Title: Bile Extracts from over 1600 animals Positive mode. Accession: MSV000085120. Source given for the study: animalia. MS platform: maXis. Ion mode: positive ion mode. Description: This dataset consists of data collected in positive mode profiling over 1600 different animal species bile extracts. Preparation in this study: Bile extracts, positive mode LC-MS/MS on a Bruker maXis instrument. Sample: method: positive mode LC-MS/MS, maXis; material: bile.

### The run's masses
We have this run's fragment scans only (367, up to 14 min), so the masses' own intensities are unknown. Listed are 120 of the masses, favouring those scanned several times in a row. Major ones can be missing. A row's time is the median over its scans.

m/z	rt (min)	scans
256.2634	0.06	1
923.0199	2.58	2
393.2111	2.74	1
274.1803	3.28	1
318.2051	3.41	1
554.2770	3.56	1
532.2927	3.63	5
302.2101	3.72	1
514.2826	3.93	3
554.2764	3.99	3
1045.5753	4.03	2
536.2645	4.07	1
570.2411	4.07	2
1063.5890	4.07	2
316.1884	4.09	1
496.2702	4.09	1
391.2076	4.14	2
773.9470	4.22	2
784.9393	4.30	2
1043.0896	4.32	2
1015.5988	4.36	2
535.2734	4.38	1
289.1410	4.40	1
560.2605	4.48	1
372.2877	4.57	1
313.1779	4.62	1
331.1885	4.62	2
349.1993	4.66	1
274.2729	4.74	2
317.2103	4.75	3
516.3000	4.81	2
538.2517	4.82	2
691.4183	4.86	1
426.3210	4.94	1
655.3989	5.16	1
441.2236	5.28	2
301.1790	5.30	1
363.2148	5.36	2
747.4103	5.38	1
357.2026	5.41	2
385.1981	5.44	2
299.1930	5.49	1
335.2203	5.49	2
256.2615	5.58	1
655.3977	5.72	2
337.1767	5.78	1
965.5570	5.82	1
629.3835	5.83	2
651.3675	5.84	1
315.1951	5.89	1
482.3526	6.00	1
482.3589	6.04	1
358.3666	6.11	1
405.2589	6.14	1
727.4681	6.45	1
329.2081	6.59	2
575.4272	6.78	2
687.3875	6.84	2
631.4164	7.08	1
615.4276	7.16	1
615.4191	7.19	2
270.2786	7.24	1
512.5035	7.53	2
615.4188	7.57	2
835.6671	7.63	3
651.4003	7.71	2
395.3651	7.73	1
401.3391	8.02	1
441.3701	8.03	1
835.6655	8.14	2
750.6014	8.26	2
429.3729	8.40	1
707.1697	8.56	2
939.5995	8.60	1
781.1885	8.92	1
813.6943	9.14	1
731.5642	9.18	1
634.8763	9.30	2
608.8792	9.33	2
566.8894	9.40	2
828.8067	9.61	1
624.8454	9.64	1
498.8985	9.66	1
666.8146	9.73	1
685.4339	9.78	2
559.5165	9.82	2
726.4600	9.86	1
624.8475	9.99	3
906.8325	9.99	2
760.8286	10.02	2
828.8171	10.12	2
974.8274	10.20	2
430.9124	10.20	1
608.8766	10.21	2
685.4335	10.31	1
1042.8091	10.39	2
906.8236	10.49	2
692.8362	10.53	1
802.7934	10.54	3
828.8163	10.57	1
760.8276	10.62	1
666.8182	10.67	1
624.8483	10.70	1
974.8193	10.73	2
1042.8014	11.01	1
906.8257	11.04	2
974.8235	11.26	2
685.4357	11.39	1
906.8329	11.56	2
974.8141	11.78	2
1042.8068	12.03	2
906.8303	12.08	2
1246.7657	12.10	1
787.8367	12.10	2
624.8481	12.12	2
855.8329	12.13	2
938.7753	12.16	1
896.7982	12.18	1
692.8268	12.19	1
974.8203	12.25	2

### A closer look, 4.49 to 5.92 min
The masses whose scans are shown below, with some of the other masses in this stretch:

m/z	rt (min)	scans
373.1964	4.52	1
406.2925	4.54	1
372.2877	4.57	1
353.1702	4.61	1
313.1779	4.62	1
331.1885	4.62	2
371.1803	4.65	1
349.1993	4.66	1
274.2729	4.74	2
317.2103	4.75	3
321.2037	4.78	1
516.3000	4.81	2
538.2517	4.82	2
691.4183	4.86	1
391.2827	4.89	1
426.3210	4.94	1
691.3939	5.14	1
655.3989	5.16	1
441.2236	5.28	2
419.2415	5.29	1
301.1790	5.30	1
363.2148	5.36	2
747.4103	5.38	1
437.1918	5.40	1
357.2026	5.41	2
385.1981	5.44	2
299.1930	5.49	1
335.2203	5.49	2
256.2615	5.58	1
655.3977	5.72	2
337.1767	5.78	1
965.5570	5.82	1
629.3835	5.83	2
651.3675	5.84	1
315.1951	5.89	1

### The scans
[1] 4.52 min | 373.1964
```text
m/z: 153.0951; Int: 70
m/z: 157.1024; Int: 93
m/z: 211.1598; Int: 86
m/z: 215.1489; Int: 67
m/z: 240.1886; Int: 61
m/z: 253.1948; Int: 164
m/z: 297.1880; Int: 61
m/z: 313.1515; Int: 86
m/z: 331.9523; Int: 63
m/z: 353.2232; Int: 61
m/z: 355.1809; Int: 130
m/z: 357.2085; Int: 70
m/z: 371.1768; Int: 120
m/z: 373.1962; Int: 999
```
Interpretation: Composition C20H30NaO5+; not identified further. This scan alone may not settle the call.

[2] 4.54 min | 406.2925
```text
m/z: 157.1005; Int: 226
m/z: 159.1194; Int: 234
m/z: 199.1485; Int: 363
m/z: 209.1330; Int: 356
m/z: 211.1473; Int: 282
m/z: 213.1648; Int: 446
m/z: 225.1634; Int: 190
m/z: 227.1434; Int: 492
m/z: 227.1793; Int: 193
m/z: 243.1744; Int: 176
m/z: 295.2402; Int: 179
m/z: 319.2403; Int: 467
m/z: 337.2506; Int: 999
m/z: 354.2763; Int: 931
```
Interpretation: Ion formula probably C24H40NO4+. This scan alone may not settle the call.
Peak assignments: 157.1005 C12H13+; 199.1485 C15H19+; 209.1330 C16H17+; 211.1473 C16H19+; 213.1648 C16H21+; 227.1793 C17H23+; 243.1744 C17H23O+; 295.2402 C22H31+

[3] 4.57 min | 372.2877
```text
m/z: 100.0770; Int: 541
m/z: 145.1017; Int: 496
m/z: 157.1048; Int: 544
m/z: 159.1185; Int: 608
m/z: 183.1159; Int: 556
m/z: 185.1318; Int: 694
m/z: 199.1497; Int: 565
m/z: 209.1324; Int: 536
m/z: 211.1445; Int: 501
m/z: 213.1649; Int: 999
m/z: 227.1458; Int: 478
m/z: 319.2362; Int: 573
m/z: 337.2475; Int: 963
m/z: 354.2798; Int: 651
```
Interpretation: Composition C24H38NO2+; not identified further. Much of the strong signal is not assigned to this ion.

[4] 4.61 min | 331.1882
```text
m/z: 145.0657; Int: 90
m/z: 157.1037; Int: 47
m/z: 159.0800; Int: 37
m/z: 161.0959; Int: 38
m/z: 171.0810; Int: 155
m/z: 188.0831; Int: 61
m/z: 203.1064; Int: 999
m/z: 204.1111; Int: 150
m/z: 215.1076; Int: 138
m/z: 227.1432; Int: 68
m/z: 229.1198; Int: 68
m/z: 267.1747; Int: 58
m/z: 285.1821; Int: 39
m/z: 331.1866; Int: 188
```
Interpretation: Tentatively 15-Hydroxy-7-oxodehydroabietic acid, CC(C)(O)c1ccc2c(c1)C(=O)CC1C(C)(C(=O)O)CCCC21C (C20H26O4, [M+H]+). Likely class: Prenol lipids.
Ranked candidates for C20H26O4 [M+H]+: 15-Hydroxy-7-oxodehydroabietic acid, CC(C)(O)c1ccc2c(c1)C(=O)CC1C(C)(C(=O)O)CCCC21C: 0.60; not listed: 0.40
Peak assignments: 145.0657 C10H9O+; 171.0810 C12H11O+; 203.1064 C13H15O2+; 215.1076 C14H15O2+; 227.1432 C16H19O+; 229.1198 C15H17O2+; 267.1747 C19H23O+ loss of CH2O2 + H2O; 331.1866 precursor

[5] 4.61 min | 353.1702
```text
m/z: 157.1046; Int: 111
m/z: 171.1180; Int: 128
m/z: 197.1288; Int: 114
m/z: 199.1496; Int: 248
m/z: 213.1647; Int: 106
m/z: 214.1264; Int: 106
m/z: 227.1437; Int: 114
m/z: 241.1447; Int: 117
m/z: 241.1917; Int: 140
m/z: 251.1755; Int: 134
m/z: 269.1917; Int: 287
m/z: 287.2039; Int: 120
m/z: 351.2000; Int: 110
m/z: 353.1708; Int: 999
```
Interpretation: Comes out with scan 4, and together they fit one molecule, C20H26O4, as [M+H]+ there and [M+Na]+ here. That would make the ion C20H26NaO4+.

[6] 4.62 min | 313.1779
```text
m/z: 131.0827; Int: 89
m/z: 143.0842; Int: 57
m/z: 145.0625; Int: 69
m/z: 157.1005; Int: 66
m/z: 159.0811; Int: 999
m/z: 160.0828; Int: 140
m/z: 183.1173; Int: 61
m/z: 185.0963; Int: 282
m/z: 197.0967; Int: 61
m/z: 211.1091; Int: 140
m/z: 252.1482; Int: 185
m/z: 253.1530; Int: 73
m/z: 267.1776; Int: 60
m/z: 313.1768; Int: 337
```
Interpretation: Appears at about the same time as scan 4, and the two masses fit one molecule, C20H26O4, as [M+H]+ there and [M+H-H2O]+ here. The ion is then C20H25O3+.
Ranked candidates: C=C(C)c1ccc2c(c1)C(=O)CC1C(C)(C(=O)O)CCCC21C as [M+H]+ (in silico): 0.09; 15-Hydroxy-7-oxodehydroabietic acid, CC(C)(O)c1ccc2c(c1)C(=O)CC1C(C)(C(=O)O)CCCC21C as [M+H-H2O]+: 0.08; not listed: 0.83
Peak assignments: 143.0842 C11H11+; 157.1005 C12H13+; 159.0811 C11H11O+; 183.1173 C14H15+; 185.0963 C13H13O+; 197.0967 C14H13O+; 313.1768 precursor

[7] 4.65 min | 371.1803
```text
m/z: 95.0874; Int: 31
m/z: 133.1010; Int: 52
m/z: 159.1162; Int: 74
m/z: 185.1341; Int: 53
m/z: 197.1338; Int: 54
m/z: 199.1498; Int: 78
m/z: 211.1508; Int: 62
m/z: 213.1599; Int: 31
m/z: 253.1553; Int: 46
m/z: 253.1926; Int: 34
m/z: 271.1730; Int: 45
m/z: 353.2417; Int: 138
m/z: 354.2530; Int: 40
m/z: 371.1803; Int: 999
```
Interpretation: Composition C20H28NaO5+; not identified further. This ion alone may not settle the call.

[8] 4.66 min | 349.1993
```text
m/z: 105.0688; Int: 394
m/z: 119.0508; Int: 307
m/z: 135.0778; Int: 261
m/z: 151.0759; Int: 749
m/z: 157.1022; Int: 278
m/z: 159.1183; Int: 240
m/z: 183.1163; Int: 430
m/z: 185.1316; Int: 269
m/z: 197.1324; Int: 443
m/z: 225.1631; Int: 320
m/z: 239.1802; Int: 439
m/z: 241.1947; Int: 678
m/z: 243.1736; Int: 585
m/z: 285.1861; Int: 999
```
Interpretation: Tentatively Gibberellin A14, C=C1CC23CC1CCC2C1(C)CCC(O)C(C)(C(=O)O)C1C3C(=O)O (C20H28O5, [M+H]+).
Ranked candidates for C20H28O5 [M+H]+: Gibberellin A14, C=C1CC23CC1CCC2C1(C)CCC(O)C(C)(C(=O)O)C1C3C(=O)O: 0.55; C=C1CC23CC1CCC2C1(CO)CCCC(C)(C(=O)O)C1C3C(=O)O: 0.09; C=C1CC23CCC1CC2C1(C)CCC(O)C(C)(C(=O)O)C1C3C(=O)O: 0.05; Gibberellin A112, C=C1CC23CC1C(O)CC2C1(C)CCCC(C)(C(=O)O)C1C3C(=O)O: 0.04; C=C1CC23CC1CCC2C1(C)CCCC(C)(C(=O)O)C1(O)C3C(=O)O: 0.04; not listed: 0.23
Peak assignments: 105.0688 C8H9+; 151.0759 C9H11O2+; 157.1022 C12H13+; 183.1163 C14H15+; 185.1316 C14H17+; 197.1324 C15H17+; 225.1631 C17H21+; 239.1802 C18H23+; 241.1947 C18H25+; 243.1736 C17H23O+; 285.1861 C19H25O2+ loss of CH2O2 + H2O

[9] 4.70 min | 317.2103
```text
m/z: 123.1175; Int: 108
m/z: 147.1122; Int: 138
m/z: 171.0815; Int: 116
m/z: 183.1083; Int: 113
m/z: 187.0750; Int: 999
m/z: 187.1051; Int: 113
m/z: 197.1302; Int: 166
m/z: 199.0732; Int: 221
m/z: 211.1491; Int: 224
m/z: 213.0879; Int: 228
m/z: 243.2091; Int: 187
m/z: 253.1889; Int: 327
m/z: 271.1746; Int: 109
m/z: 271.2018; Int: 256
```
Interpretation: Composition C20H29O3+; not identified further.
Peak assignments: 123.1175 C9H15+; 171.0815 C12H11O+; 187.0750 C12H11O2+; 197.1302 C15H17+; 211.1491 C16H19+; 243.2091 C18H27+ loss of C2H2O3

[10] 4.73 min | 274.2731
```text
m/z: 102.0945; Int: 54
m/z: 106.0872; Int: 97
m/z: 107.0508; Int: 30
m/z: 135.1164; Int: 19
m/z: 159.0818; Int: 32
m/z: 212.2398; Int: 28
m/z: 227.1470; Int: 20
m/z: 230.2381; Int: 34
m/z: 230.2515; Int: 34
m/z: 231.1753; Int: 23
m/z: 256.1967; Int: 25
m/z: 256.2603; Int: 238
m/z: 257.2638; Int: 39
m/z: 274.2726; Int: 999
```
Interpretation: Ion formula probably C16H36NO2+.

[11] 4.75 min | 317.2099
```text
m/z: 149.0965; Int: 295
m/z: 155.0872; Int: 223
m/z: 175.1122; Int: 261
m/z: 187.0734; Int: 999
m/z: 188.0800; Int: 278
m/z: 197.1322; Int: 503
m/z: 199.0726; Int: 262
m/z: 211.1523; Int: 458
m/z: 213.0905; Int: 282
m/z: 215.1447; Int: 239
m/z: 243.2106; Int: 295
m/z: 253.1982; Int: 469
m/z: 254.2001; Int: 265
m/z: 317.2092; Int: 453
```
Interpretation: Composition C20H29O3+; not identified further. This scan alone may not settle the call.

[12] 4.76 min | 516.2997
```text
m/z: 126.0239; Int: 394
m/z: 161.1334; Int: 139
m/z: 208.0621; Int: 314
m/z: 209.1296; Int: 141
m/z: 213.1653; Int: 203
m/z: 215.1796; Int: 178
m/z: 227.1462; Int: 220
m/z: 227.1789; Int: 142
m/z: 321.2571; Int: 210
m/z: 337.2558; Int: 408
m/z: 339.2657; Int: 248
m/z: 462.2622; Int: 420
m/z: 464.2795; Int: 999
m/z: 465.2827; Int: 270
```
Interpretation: [M+H]+ of C26H45NO7S; probably Taurocholic acid, CC(CCC(=O)NCCS(=O)(=O)O)C1CCC2C3C(O)CC4CC(O)CCC4(C)C3CC(O)C12C or a near isomer. Likely class: Steroids and steroid derivatives.
Ranked candidates for C26H45NO7S [M+H]+: Taurocholic acid, CC(CCC(=O)NCCS(=O)(=O)O)C1CCC2C3C(O)CC4CC(O)CCC4(C)C3CC(O)C12C: 0.32; CC(CCC(=O)NCCS(=O)(=O)O)C1CCC2C3(O)CCC4CC(O)CCC4(C)C3CC(O)C12C: 0.04; CC(CCC(=O)NCCS(=O)(=O)O)C1CCC2C3C(O)CC4CC(O)CCC4(C)C3C(O)CC12C: 0.03; CC(CCC(=O)NCCS(=O)(=O)O)C1CCC2C3CC(O)C4CC(O)CCC4(C)C3CC(O)C12C: 0.03; not listed: 0.58
Peak assignments: 161.1334 C12H17+; 215.1796 C16H23+; 227.1462 C13H23OS+; 227.1789 C17H23+; 321.2571 C24H33+; 339.2657 C24H35O+

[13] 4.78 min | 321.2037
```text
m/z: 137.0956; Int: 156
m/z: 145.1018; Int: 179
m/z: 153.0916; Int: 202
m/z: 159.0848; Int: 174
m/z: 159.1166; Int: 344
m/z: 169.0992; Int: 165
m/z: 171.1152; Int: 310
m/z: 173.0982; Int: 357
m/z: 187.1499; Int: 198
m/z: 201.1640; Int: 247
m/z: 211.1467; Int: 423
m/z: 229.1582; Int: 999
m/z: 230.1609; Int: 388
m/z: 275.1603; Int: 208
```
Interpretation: Likely formula C19H28O4 ([M+H]+, ion C19H29O4+).
Peak assignments: 137.0956 C9H13O+; 145.1018 C11H13+; 153.0916 C9H13O2+; 159.1166 C12H15+; 171.1152 C13H15+; 201.1640 C15H21+; 211.1467 C16H19+; 229.1582 C16H21O+ loss of C3H8O3

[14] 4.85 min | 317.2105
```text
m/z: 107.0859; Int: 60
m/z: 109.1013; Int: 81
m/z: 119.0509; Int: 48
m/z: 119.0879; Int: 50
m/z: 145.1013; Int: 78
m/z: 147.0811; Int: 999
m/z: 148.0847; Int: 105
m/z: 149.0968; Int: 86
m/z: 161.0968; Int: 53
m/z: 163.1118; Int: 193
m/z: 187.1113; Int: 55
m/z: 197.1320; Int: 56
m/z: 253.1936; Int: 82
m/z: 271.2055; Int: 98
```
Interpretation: Composition C20H29O3+; not identified further. This scan alone may not settle the call.
Peak assignments: 107.0859 C8H11+; 109.1013 C8H13+; 145.1013 C11H13+; 147.0811 C10H11O+; 149.0968 C10H13O+; 161.0968 C11H13O+; 163.1118 C11H15O+; 187.1113 C13H15O+; 197.1320 C15H17+; 253.1936 C19H25+ loss of CH2O2 + H2O; 271.2055 C19H27O+ loss of CH2O2

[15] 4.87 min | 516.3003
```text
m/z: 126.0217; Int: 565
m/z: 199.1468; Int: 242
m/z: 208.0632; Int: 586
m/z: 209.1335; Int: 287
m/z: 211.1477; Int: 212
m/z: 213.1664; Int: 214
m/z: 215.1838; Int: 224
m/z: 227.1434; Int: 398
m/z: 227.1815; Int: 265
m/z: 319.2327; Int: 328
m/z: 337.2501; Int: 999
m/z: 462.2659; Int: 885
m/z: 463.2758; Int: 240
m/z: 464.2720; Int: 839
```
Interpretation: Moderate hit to Taurocholic acid, CC(CCC(=O)NCCS(=O)(=O)O)C1CCC2C3C(O)CC4CC(O)CCC4(C)C3CC(O)C12C; C26H45NO7S as [M+H]+. The formula is firmer than the structure. The isomer CC(CCC(=O)NCCS(=O)(=O)O)C1C(O)CC2C3C(O)CC4CC(O)CCC4(C)C3CCC21C fits about as well. (Steroids and steroid derivatives).
Peak assignments: 126.0217 C2H8NO3S+; 199.1468 C15H19+; 208.0632 C7H14NO4S+; 211.1477 C16H19+; 213.1664 C13H25S+; 227.1434 C16H19O+; 227.1815 C14H27S+; 337.2501 C24H33O+; 462.2659 C26H40NO4S+ loss of 3 H2O

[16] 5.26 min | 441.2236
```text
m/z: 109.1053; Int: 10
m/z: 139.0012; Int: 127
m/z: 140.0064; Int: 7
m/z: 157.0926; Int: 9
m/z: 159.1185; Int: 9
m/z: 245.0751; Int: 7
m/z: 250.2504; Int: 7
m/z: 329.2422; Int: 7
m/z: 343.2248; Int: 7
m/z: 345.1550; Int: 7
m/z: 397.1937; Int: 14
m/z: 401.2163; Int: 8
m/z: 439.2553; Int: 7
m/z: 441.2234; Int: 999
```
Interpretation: Ion formula probably C24H34NaO6+.
Ranked candidates for C24H34O6 [M+Na]+: Boletinin H, CC(=CCCC(C)=CCOC(=O)C=CC(=O)O)CCC=C(C)CCC=C(C)C(=O)O: 0.13; not listed: 0.87

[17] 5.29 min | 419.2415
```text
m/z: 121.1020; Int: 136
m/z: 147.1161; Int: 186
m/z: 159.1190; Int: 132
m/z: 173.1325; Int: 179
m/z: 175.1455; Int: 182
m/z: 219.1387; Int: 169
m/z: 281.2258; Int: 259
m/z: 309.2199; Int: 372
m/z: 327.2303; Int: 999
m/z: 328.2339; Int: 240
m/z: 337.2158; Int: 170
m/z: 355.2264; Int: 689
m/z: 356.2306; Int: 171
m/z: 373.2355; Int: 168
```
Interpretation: Tentatively CC(C)C1=CC23CCC4C(C)(C(=O)O)CCCC4(C)C2CC1C(C(=O)O)C3C(=O)O (C24H34O6, [M+H]+).
Ranked candidates for C24H34O6 [M+H]+: CC(C)C1=CC23CCC4C(C)(C(=O)O)CCCC4(C)C2CC1C(C(=O)O)C3C(=O)O: 0.56; CC(C)C12C=C3C(CC4C(C)(C(=O)O)CCCC4(C)C3CC1)C(C(=O)O)C2C(=O)O: 0.07; CC(C)C1=CC23CCC4C(C)(C(=O)O)CCCC4(C)C2CC1C(OC=O)C3OC=O: 0.05; CC(C)C1=CC23CCC4C(C)(C(=O)O)CCCC4(C)C2CC1C(OC=O)C3C(=O)O: 0.05; not listed: 0.27
Peak assignments: 121.1020 C9H13+; 147.1161 C11H15+; 173.1325 C13H17+; 219.1387 C14H19O2+; 281.2258 C21H29+; 309.2199 C22H29O+; 327.2303 C22H31O2+ loss of C2H4O4; 337.2158 C23H29O2+; 355.2264 C23H31O3+ loss of CH2O2 + H2O; 373.2355 C23H33O4+ loss of CH2O2

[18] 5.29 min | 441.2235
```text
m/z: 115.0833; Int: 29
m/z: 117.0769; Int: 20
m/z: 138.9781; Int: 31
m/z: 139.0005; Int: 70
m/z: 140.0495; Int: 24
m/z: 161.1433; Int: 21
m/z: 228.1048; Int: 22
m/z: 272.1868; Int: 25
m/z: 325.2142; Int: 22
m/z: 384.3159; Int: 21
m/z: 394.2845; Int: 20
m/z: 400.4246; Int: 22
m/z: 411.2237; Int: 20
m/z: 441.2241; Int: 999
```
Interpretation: Elutes with scan 17, and the two masses fit one molecule, C24H34O6, as [M+H]+ there and [M+Na]+ here. The ion is then C24H34NaO6+.

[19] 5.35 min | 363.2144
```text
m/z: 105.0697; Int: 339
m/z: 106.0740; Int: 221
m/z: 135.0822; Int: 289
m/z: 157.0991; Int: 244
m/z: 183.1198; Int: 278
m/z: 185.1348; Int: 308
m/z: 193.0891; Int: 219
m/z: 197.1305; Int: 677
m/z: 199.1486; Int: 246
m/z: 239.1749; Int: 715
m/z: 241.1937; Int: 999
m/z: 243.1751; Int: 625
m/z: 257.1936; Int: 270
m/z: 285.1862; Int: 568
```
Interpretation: Likely formula C21H30O5 ([M+H]+, ion C21H31O5+).

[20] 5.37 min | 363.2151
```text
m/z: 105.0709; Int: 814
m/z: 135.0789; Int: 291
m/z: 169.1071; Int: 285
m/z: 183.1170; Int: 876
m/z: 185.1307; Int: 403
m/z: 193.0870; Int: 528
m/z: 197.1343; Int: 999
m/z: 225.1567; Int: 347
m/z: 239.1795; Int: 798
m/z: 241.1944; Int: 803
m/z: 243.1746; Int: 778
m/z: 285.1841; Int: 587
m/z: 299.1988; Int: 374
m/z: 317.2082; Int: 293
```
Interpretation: Likely formula C21H30O5 ([M+H]+, ion C21H31O5+).
Ranked candidates for C21H30O5 [M+H]+: C=C1C(=O)OC23CCC4C(C)(C(=O)OC)CCCC4(C)C2CCC1(O)C3: 0.10; not listed: 0.90
Peak assignments: 105.0709 C8H9+; 135.0789 C9H11O+; 183.1170 C14H15+; 185.1307 C14H17+; 193.0870 C11H13O3+; 239.1795 C18H23+; 241.1944 C18H25+; 243.1746 C17H23O+; 285.1841 C19H25O2+ loss of C2H6O3; 299.1988 C20H27O2+ loss of CH2O2 + H2O; 317.2082 C20H29O3+ loss of CH2O2

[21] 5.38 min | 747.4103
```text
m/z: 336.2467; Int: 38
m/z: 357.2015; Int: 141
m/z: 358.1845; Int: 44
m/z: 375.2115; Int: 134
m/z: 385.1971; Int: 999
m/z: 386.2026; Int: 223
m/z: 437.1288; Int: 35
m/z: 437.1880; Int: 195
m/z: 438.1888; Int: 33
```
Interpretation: Ion formula probably C42H60NaO10+.
Peak assignments: 357.2015 C20H30NaO4+

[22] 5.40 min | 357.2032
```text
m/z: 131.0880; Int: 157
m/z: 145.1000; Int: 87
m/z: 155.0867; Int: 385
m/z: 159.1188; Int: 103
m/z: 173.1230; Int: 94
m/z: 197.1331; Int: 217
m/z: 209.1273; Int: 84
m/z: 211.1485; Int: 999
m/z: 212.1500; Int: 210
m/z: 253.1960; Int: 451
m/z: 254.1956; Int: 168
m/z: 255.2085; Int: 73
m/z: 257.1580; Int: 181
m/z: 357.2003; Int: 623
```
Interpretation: Likely formula C20H30O4 ([M+Na]+, ion C20H30NaO4+). This ion alone may not settle the call.
Peak assignments: 155.0867 C12H11+; 197.1331 C15H17+; 211.1485 C16H19+; 253.1960 C19H25+; 357.2003 precursor

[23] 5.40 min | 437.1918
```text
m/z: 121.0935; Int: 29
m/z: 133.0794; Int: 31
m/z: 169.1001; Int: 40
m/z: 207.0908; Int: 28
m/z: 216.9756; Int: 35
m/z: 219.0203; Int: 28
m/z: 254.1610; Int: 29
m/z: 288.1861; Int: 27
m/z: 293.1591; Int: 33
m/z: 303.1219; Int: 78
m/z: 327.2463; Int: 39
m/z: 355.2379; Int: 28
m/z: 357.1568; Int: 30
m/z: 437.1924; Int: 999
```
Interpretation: Ion formula probably C24H30NaO6+. This scan alone may not settle the call.

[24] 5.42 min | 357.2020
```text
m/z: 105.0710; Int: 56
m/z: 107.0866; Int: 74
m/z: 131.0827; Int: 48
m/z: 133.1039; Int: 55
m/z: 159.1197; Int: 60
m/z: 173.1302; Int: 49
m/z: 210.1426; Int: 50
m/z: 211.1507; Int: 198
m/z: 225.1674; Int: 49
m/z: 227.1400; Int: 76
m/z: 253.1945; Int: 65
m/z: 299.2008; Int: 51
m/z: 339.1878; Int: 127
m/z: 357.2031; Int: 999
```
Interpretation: Ion formula probably C20H30NaO4+.

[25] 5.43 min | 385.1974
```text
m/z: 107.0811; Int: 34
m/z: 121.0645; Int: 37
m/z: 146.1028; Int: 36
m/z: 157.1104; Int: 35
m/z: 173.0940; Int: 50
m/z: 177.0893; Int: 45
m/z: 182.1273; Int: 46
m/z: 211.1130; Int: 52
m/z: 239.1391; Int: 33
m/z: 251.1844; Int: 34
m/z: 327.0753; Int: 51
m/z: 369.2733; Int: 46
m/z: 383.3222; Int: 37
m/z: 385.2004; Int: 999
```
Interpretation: Elutes with scan 19, and the two masses fit one molecule, C21H30O5, as [M+H]+ there and [M+Na]+ here. The ion is then C21H30NaO5+.

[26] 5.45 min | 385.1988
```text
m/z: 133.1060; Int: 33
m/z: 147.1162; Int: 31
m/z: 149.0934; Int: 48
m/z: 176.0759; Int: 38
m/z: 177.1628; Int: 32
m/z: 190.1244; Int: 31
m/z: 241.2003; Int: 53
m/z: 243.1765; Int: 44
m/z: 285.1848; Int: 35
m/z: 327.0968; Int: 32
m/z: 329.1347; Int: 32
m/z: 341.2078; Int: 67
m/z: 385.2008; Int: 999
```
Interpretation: Comes out with scan 19, and the two masses fit one molecule, C21H30O5, as [M+H]+ there and [M+Na]+ here. That would make the ion C21H30NaO5+.
Peak assignments: 147.1162 C11H15+; 149.0934 C8H14NaO+; 329.1347 C17H22NaO5+ loss of C4H8; 341.2078 C20H30NaO3+ loss of CO2; 385.2008 precursor

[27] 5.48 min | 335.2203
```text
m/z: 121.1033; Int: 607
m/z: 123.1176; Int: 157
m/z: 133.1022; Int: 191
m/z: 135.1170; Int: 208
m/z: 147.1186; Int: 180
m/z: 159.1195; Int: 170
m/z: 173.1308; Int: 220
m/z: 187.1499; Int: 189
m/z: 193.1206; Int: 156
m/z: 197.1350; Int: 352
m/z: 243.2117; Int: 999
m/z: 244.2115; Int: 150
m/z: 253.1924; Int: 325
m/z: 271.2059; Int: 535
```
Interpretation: Comes out with scan 22, and the two masses fit one molecule, C20H30O4, as [M+Na]+ there and [M+H]+ here. So this ion is probably C20H31O4+.
Ranked candidates for C20H30O4 [M+H]+: C=CC1(C)CC(O)C2(CCC3C(C)(C(=O)O)CCCC3(C)C2=O)C1: 0.18; CC1(C(=O)O)CCCC2(C)C3CCC4CC3(CCC12)CC4C(=O)O: 0.10; Agathic acid, C=C1CCC2C(C)(C(=O)O)CCCC2(C)C1CCC(C)=CC(=O)O: 0.05; CC12CCC3C4(C)CCCC(C)(C(=O)O)C4CCC3(C1)C(O)C2=O: 0.04; CC1C(=O)C23CCC4C(C)(C(=O)O)CCCC4(C)C2(O)CCC1C3: 0.04; not listed: 0.59
Peak assignments: 123.1176 C9H15+; 133.1022 C10H13+; 135.1170 C10H15+; 173.1308 C13H17+; 193.1206 C12H17O2+; 243.2117 C18H27+ loss of C2H4O4; 253.1924 C19H25+; 271.2059 C19H27O+ loss of CH2O2 + H2O

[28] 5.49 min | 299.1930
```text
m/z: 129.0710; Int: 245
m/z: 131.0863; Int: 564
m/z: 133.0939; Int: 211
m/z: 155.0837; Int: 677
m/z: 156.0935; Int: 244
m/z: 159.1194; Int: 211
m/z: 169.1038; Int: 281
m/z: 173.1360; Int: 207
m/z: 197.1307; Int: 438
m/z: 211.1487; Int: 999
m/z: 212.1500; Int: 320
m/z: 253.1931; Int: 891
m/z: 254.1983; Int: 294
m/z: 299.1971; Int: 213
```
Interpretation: Unknown.

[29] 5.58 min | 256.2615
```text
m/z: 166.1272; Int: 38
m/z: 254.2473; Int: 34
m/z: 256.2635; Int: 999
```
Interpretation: Ion formula probably C16H34NO+. Possibly formed in the source.

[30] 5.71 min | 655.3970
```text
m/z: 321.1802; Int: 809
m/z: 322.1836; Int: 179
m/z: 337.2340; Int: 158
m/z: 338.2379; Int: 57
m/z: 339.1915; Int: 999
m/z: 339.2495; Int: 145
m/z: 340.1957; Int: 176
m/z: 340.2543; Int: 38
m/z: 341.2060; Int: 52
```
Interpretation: Ion formula probably C40H56NaO6+.
Peak assignments: 321.1802 C20H26NaO2+; 339.1915 C20H28NaO3+; 341.2060 C20H30NaO3+

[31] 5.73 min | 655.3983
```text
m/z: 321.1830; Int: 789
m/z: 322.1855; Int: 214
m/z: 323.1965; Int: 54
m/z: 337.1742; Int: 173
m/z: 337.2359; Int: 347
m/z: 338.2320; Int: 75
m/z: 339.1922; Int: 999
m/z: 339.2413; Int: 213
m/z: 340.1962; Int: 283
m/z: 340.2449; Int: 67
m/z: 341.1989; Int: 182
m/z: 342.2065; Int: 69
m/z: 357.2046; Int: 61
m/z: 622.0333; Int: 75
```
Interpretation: Ion formula probably C40H56NaO6+.
Peak assignments: 323.1965 C20H28NaO2+; 337.1742 C20H26NaO3+

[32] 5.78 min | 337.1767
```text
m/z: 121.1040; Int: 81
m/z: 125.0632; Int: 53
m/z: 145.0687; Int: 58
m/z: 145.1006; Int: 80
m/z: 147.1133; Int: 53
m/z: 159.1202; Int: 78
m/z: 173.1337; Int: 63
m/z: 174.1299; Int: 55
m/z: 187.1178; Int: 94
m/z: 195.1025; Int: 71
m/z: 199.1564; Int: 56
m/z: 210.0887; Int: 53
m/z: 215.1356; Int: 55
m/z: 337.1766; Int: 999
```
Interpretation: Composition C20H26NaO3+; not identified further. This ion alone may not settle the call.

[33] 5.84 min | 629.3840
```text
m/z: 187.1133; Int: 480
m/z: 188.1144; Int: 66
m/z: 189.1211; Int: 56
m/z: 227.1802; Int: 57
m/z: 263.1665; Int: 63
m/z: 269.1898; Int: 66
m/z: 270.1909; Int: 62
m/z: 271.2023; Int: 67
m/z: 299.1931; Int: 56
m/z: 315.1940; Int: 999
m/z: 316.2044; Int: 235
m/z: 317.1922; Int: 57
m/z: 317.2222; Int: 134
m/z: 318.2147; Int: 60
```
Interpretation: Composition C40H53O6+; not identified further. This ion alone may not settle the call.
Peak assignments: 227.1802 C17H23+; 269.1898 C19H25O+; 315.1940 C20H27O3+

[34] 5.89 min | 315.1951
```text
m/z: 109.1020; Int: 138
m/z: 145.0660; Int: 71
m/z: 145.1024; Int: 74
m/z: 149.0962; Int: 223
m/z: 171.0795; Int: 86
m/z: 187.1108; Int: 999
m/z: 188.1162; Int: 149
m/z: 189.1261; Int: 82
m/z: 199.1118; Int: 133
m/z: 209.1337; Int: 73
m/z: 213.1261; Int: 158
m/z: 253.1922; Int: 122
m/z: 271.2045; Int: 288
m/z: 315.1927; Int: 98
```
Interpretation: Tentative: 1,4a-dimethyl-9-oxo-7-propan-2-yl-3,4,10,10a-tetrahydro-2H-phenanthrene-1-carboxylic acid (C20H26O3, [M+H]+), CC(C)c1ccc2c(c1)C(=O)CC1C(C)(C(=O)O)CCCC21C, or a close isomer. Belongs to Prenol lipids.
Peak assignments: 109.1020 C8H13+; 145.0660 C10H9O+; 149.0962 C10H13O+; 171.0795 C12H11O+; 187.1108 C13H15O+; 199.1118 C14H15O+; 209.1337 C16H17+; 213.1261 C15H17O+; 271.2045 C19H27O+ loss of CO2; 315.1927 precursor

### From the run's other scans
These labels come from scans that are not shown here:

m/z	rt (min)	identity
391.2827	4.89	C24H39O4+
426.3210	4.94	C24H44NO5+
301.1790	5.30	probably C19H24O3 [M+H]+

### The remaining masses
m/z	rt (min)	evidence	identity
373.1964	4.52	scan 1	probably C20H30NaO5+
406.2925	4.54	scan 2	tentatively C24H40NO4+
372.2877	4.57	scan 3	probably C24H38NO2+ (the spectrum may be mixed)
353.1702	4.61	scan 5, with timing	probably [M+Na]+ of the molecule that gives 331.1885 (tentatively 15-Hydroxy-7-oxodehydroabietic acid)
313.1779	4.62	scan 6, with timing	probably [M+H-H2O]+ of the molecule that gives 331.1885 (tentatively 15-Hydroxy-7-oxodehydroabietic acid)
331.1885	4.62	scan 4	tentatively 15-Hydroxy-7-oxodehydroabietic acid, C20H26O4 [M+H]+
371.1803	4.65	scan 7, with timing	probably [M+Na]+ of the molecule that gives 349.1993 (tentatively Gibberellin A14)
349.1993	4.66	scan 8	tentatively Gibberellin A14, C20H28O5 [M+H]+
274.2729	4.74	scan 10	tentatively C16H36NO2+
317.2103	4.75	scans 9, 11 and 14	C20H29O3+
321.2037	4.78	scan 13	probably C19H28O4 [M+H]+
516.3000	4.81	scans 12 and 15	likely Taurocholic acid or an isomer, C26H45NO7S [M+H]+
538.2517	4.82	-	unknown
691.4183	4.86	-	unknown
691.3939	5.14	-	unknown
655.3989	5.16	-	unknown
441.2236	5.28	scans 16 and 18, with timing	probably [M+Na]+ of the molecule that gives 419.2415 (C24H34O6)
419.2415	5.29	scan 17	tentatively CC(C)C1=CC23CCC4C(C)(C(=O)O)CCCC4(C)C2CC1C(C(=O)O)C3C(=O)O, C24H34O6 [M+H]+
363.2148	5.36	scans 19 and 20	probably C21H30O5 [M+H]+
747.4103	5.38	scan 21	tentatively C42H60NaO10+
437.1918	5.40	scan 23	tentatively C24H30NaO6+
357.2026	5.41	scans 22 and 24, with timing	probably [M+Na]+ of the molecule that gives 335.2203 (C20H30O4)
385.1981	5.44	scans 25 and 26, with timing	probably [M+Na]+ of the molecule that gives 363.2148 (C21H30O5)
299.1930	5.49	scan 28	unknown
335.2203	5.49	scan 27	probably C20H30O4 [M+H]+
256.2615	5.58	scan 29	tentatively C16H34NO+
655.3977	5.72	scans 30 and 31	tentatively C40H56NaO6+
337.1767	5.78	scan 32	probably C20H26NaO3+
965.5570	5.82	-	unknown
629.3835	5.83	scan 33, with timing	probably [2M+H]+ of the molecule that gives 315.1951 (C20H26O3)
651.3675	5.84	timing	probably [2M+Na]+ of the molecule that gives 315.1951 (C20H26O3)
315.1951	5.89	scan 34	tentatively 1,4a-dimethyl-9-oxo-7-propan-2-yl-3,4,10,10a-tetrahydro-2H-phenanthrene-1-carboxylic acid or an isomer, C20H26O3 [M+H]+

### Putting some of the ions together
- At 4.62 min, 3 masses probably come from one molecule, tentatively 15-Hydroxy-7-oxodehydroabietic acid (C20H26O4): 331.1885 [M+H]+, 353.1702 [M+Na]+ and 313.1779 [M+H-H2O]+.
- At 4.66 min, 2 masses probably come from one molecule, tentatively Gibberellin A14 (C20H28O5): 349.1993 [M+H]+ and 371.1803 [M+Na]+.
- At 5.29 min, 2 masses probably come from one molecule, tentatively CC(C)C1=CC23CCC4C(C)(C(=O)O)CCCC4(C)C2CC1C(C(=O)O)C3C(=O)O (C24H34O6): 419.2415 [M+H]+ and 441.2236 [M+Na]+.
- At 5.36 min, 2 masses probably come from one molecule, C21H30O5: 363.2148 [M+H]+ and 385.1981 [M+Na]+.
- At 5.49 min, 2 masses probably come from one molecule, C20H30O4: 335.2203 [M+H]+ and 357.2026 [M+Na]+.
- At 5.89 min, 3 masses probably come from one molecule, tentatively 1,4a-dimethyl-9-oxo-7-propan-2-yl-3,4,10,10a-tetrahydro-2H-phenanthrene-1-carboxylic acid or an isomer (C20H26O3): 315.1951 [M+H]+, 629.3835 [2M+H]+ and 651.3675 [2M+Na]+.